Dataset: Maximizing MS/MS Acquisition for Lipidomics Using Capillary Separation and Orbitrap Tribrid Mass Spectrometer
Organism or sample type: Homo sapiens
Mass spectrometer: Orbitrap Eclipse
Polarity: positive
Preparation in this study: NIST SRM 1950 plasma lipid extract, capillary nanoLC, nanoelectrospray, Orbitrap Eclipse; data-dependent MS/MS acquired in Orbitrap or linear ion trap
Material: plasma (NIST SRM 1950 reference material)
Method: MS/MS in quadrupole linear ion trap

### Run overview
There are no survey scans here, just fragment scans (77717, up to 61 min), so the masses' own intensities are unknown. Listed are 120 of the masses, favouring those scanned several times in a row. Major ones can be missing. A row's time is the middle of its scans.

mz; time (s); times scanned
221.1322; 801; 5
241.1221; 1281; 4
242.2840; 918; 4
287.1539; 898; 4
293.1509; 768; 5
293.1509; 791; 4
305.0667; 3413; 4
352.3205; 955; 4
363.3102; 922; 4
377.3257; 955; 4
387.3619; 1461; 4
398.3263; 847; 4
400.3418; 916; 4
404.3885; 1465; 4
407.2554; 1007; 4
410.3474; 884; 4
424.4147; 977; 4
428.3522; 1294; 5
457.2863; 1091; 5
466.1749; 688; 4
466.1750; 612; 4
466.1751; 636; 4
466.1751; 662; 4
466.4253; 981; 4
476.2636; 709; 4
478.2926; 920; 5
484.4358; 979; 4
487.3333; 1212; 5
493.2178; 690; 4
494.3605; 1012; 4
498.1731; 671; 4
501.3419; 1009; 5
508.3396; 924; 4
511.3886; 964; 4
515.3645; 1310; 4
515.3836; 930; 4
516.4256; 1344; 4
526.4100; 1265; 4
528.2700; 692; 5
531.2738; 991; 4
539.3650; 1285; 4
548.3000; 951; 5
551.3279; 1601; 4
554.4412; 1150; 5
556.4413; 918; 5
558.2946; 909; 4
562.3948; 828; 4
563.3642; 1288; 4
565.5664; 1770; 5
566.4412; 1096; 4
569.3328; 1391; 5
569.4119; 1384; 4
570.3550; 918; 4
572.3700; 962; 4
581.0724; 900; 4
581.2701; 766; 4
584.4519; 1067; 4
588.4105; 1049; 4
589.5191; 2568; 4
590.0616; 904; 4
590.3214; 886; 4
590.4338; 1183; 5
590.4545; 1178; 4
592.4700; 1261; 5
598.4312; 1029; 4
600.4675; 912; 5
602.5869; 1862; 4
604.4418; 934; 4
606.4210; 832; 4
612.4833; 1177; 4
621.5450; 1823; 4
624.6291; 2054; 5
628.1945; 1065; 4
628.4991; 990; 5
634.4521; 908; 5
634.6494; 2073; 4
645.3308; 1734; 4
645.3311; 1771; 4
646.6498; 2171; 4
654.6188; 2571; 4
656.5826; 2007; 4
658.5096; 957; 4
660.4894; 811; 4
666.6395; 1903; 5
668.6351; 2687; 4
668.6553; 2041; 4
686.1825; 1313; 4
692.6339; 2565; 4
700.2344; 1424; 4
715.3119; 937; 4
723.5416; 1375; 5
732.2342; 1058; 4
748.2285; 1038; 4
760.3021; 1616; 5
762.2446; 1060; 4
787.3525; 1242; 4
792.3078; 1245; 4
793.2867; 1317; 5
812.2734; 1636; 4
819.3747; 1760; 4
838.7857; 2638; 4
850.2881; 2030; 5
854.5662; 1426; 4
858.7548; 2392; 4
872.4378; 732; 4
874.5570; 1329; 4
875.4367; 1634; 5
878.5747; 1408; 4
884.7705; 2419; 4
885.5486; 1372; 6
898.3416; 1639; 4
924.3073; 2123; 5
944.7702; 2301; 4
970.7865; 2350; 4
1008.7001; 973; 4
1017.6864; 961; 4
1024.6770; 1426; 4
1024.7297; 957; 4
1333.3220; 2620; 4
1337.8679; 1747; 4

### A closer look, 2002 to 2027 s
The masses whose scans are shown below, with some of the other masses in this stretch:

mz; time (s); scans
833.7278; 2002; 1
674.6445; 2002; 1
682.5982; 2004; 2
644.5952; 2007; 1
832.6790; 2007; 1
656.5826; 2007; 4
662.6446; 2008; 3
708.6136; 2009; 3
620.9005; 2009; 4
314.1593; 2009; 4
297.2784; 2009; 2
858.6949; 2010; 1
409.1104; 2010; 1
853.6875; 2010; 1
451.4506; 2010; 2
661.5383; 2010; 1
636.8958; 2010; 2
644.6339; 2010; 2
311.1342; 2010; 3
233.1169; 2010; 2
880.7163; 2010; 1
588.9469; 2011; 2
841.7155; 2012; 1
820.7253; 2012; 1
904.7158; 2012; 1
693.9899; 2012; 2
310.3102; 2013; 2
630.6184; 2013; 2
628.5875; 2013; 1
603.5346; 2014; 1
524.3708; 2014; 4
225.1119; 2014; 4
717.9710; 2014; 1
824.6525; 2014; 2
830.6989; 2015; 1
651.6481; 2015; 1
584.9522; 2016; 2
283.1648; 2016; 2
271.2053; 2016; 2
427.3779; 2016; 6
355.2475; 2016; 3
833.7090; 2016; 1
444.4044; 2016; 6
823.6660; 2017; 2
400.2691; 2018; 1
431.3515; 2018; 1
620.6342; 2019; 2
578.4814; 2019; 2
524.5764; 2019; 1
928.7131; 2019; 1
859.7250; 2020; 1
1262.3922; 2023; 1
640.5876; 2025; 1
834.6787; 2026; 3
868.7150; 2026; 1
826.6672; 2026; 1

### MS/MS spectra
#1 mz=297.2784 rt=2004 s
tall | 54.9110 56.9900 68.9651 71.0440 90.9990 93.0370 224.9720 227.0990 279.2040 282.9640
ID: Unassigned.

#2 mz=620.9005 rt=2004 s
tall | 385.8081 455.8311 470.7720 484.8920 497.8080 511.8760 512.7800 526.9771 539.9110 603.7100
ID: Likely inorganic or metal-containing ion.

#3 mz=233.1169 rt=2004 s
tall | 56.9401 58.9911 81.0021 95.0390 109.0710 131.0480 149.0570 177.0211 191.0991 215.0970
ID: Not annotated.

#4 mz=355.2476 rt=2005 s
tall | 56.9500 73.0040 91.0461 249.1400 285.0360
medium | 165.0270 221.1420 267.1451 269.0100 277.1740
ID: Likely siloxane background ion. This scan alone may not settle the call.

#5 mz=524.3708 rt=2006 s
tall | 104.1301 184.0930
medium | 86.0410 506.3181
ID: The ion is C26H55NO7P+. This scan alone may not settle the call.

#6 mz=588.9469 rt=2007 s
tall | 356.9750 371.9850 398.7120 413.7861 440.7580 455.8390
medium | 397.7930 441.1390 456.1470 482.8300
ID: Likely inorganic or metal-containing ion.

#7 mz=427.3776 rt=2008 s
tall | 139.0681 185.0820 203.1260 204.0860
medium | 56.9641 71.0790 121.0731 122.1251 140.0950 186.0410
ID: The ion is C26H51O4+. This scan alone may not settle the call. Much of the strong signal is not assigned to this ion.

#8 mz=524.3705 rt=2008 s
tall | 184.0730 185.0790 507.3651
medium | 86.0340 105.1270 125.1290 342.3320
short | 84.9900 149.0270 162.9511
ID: The ion is C26H55NO7P+.
Peak assignments: 184.0730 C5H15NO4P+

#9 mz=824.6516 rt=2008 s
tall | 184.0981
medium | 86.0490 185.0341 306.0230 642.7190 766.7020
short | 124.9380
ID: Ion formula probably C48H91NO7P+. This scan alone may not settle the call.

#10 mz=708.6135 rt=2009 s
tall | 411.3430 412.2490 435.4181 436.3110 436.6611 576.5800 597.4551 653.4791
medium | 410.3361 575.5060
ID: Ion formula probably C43H82NO6+. Much of the strong signal is not assigned to this ion.

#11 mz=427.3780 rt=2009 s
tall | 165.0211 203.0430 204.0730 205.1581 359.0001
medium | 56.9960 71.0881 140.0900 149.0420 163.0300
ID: The ion is C26H51O4+. This scan alone may not settle the call. Much of the strong signal is not assigned to this ion.

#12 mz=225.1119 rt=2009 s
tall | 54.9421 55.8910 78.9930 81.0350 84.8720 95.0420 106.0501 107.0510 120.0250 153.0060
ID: The ion is C12H17O4+. This scan alone may not settle the call. Much of the strong signal is not assigned to this ion.

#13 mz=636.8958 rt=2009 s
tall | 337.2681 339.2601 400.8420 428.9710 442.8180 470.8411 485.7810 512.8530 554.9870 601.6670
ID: Likely inorganic or metal-containing ion.

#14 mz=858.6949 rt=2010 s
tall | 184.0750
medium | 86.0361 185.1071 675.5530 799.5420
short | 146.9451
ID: C49H97NO8P+; most likely C49H96NO8P as [M+H]+. No structure assigned.
Peak assignments: 184.0750 C12H10NO+

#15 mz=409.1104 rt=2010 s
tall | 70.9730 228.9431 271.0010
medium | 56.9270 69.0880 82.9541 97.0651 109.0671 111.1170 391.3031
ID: No confident match or formula.

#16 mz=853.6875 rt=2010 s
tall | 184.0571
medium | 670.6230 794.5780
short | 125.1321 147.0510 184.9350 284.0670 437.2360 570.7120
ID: Ion formula probably C50H95NO7P+. What was isolated is the M+1 isotope of that ion.

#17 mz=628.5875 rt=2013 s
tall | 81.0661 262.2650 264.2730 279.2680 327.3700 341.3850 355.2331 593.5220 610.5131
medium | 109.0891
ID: Ion formula probably C38H78NO5+. Much of the strong signal is not assigned to this ion.

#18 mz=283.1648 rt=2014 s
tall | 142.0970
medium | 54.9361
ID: Ion formula probably C14H23N2O4+. This scan alone may not settle the call. Much of the strong signal is not assigned to this ion.

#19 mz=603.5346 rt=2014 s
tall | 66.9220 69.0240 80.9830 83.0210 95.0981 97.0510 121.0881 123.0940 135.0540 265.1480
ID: Unknown.

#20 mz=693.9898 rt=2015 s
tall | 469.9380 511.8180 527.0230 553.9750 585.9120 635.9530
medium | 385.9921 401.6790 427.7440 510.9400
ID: Likely inorganic or metal-containing ion.

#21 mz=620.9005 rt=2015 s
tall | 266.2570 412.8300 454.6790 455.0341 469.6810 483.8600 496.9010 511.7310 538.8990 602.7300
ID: Likely inorganic or metal-containing ion.

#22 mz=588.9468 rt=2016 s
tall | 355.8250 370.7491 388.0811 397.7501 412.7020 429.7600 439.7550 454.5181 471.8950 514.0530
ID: Likely inorganic or metal-containing ion.

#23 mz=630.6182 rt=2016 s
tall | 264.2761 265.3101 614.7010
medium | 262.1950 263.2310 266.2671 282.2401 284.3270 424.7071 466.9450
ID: Ion formula probably C42H80NO2+. Another ion of the same compound would help confirm this. Much of the strong signal is not assigned to this ion.

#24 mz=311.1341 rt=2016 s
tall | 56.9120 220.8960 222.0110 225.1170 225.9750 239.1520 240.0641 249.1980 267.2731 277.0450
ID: Likely siloxane background ion. This scan alone may not settle the call.

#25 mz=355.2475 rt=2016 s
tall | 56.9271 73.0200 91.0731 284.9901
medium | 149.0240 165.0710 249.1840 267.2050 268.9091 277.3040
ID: Ion formula probably C20H35O5+. Another ion of the same compound would help confirm this. Much of the strong signal is not assigned to this ion.

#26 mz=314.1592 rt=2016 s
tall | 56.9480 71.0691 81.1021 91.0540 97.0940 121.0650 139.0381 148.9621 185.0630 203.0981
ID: Ion formula probably C15H24NO6+. Much of the strong signal is not assigned to this ion.

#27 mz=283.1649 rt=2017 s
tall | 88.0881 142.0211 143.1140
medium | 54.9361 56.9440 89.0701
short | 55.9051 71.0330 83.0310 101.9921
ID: Ion formula probably C14H23N2O4+. This scan alone may not settle the call. Much of the strong signal is not assigned to this ion.

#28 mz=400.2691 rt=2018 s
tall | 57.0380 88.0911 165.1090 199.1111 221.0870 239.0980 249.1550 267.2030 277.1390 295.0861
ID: Ion formula probably C21H38NO6+. Much of the strong signal is not assigned to this ion.

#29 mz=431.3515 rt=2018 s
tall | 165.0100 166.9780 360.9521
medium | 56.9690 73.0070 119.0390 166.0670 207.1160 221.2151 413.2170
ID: Ion formula probably C28H47O3+. This scan alone may not settle the call. Much of the strong signal is not assigned to this ion.

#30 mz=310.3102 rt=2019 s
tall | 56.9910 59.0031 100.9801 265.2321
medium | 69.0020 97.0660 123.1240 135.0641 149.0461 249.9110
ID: No confident match or formula.

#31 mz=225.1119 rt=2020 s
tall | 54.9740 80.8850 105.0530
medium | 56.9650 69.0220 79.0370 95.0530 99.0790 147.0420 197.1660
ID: Ion formula probably C12H17O4+. This scan alone may not settle the call. Much of the strong signal is not assigned to this ion.

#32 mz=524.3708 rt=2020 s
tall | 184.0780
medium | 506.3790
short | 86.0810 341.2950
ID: The ion is C26H55NO7P+. This scan alone may not settle the call. Much of the strong signal is not assigned to this ion.

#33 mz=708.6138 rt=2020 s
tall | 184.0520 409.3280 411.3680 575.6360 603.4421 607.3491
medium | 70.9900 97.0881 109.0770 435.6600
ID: Ion formula probably C43H82NO6+.

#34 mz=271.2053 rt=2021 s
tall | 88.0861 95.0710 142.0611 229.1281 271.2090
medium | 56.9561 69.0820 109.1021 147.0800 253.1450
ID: No confident match or formula.

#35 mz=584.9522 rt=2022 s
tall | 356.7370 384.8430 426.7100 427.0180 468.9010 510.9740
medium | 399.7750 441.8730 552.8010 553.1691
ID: Likely inorganic or metal-containing ion.

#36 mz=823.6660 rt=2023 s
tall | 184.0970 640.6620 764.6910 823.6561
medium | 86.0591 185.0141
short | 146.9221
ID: Ion formula probably C46H93N2NaO6P+. This scan alone may not settle the call.
Peak assignments: 823.6561 C46H93N2NaO6P+ (precursor); 184.0970 C9H14NO3+; 86.0591 C4H8NO+

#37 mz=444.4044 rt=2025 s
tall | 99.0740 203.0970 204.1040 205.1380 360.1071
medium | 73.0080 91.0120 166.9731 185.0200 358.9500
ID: The ion is C26H54NO4+. This scan alone may not settle the call. Much of the strong signal is not assigned to this ion.

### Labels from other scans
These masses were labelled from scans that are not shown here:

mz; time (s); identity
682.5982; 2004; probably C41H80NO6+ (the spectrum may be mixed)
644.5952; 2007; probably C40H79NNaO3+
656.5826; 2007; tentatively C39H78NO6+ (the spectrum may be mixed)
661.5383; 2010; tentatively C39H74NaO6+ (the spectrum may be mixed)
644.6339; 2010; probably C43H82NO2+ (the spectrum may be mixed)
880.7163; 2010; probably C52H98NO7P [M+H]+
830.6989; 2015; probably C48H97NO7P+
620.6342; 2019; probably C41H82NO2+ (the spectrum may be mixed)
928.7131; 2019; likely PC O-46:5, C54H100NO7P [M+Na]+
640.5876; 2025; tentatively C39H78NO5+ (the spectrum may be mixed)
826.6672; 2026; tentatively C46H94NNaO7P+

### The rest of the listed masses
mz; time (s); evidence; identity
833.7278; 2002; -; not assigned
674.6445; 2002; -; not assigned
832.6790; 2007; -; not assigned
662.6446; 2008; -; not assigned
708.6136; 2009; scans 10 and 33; tentatively C43H82NO6+ (the spectrum may be mixed)
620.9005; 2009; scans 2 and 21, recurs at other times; probably an inorganic or metal-containing ion (perhaps background, or a peak's tail)
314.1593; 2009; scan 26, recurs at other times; tentatively C15H24NO6+ (the spectrum may be mixed) (perhaps background, or a peak's tail)
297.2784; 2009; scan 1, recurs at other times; not assigned (perhaps background, or a peak's tail)
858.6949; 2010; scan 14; probably C49H96NO8P [M+H]+
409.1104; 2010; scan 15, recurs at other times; not assigned (perhaps background, or a peak's tail)
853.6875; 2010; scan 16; perhaps an isotope peak of C50H95NO7P+
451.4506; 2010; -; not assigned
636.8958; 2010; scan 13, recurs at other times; probably an inorganic or metal-containing ion (perhaps background, or a peak's tail)
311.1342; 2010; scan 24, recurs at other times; probably a siloxane background ion (perhaps background, or a peak's tail)
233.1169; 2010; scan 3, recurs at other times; not assigned (perhaps background, or a peak's tail)
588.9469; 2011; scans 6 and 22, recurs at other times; probably an inorganic or metal-containing ion (perhaps background, or a peak's tail)
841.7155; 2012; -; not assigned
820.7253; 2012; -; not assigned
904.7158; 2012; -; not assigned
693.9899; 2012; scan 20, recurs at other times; probably an inorganic or metal-containing ion (perhaps background, or a peak's tail)
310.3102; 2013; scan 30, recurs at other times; not assigned (perhaps background, or a peak's tail)
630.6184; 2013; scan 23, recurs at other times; tentatively C42H80NO2+ (the spectrum may be mixed) (perhaps background, or a peak's tail)
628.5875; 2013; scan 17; tentatively C38H78NO5+ (the spectrum may be mixed)
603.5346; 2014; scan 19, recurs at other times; not assigned (perhaps background, or a peak's tail)
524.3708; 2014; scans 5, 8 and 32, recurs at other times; probably C26H55NO7P+ (perhaps background, or a peak's tail)
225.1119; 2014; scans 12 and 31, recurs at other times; probably C12H17O4+ (the spectrum may be mixed) (perhaps background, or a peak's tail)
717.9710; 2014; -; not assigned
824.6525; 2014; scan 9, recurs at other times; tentatively C48H91NO7P+ (perhaps background, or a peak's tail)
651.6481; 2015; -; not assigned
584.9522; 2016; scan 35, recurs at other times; probably an inorganic or metal-containing ion (perhaps background, or a peak's tail)
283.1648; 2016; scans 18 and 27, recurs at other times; tentatively C14H23N2O4+ (the spectrum may be mixed) (perhaps background, or a peak's tail)
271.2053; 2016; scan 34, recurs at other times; not assigned (perhaps background, or a peak's tail)
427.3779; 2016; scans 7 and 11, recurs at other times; probably C26H51O4+ (the spectrum may be mixed) (perhaps background, or a peak's tail)
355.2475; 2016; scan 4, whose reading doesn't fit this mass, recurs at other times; not assigned (perhaps background, or a peak's tail)
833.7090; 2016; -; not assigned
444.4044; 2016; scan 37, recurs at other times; probably C26H54NO4+ (the spectrum may be mixed) (perhaps background, or a peak's tail)
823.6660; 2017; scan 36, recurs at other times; tentatively C46H93N2NaO6P+ (perhaps background, or a peak's tail)
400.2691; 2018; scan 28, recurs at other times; tentatively C21H38NO6+ (the spectrum may be mixed) (perhaps background, or a peak's tail)
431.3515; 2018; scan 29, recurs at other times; tentatively C28H47O3+ (the spectrum may be mixed) (perhaps background, or a peak's tail)
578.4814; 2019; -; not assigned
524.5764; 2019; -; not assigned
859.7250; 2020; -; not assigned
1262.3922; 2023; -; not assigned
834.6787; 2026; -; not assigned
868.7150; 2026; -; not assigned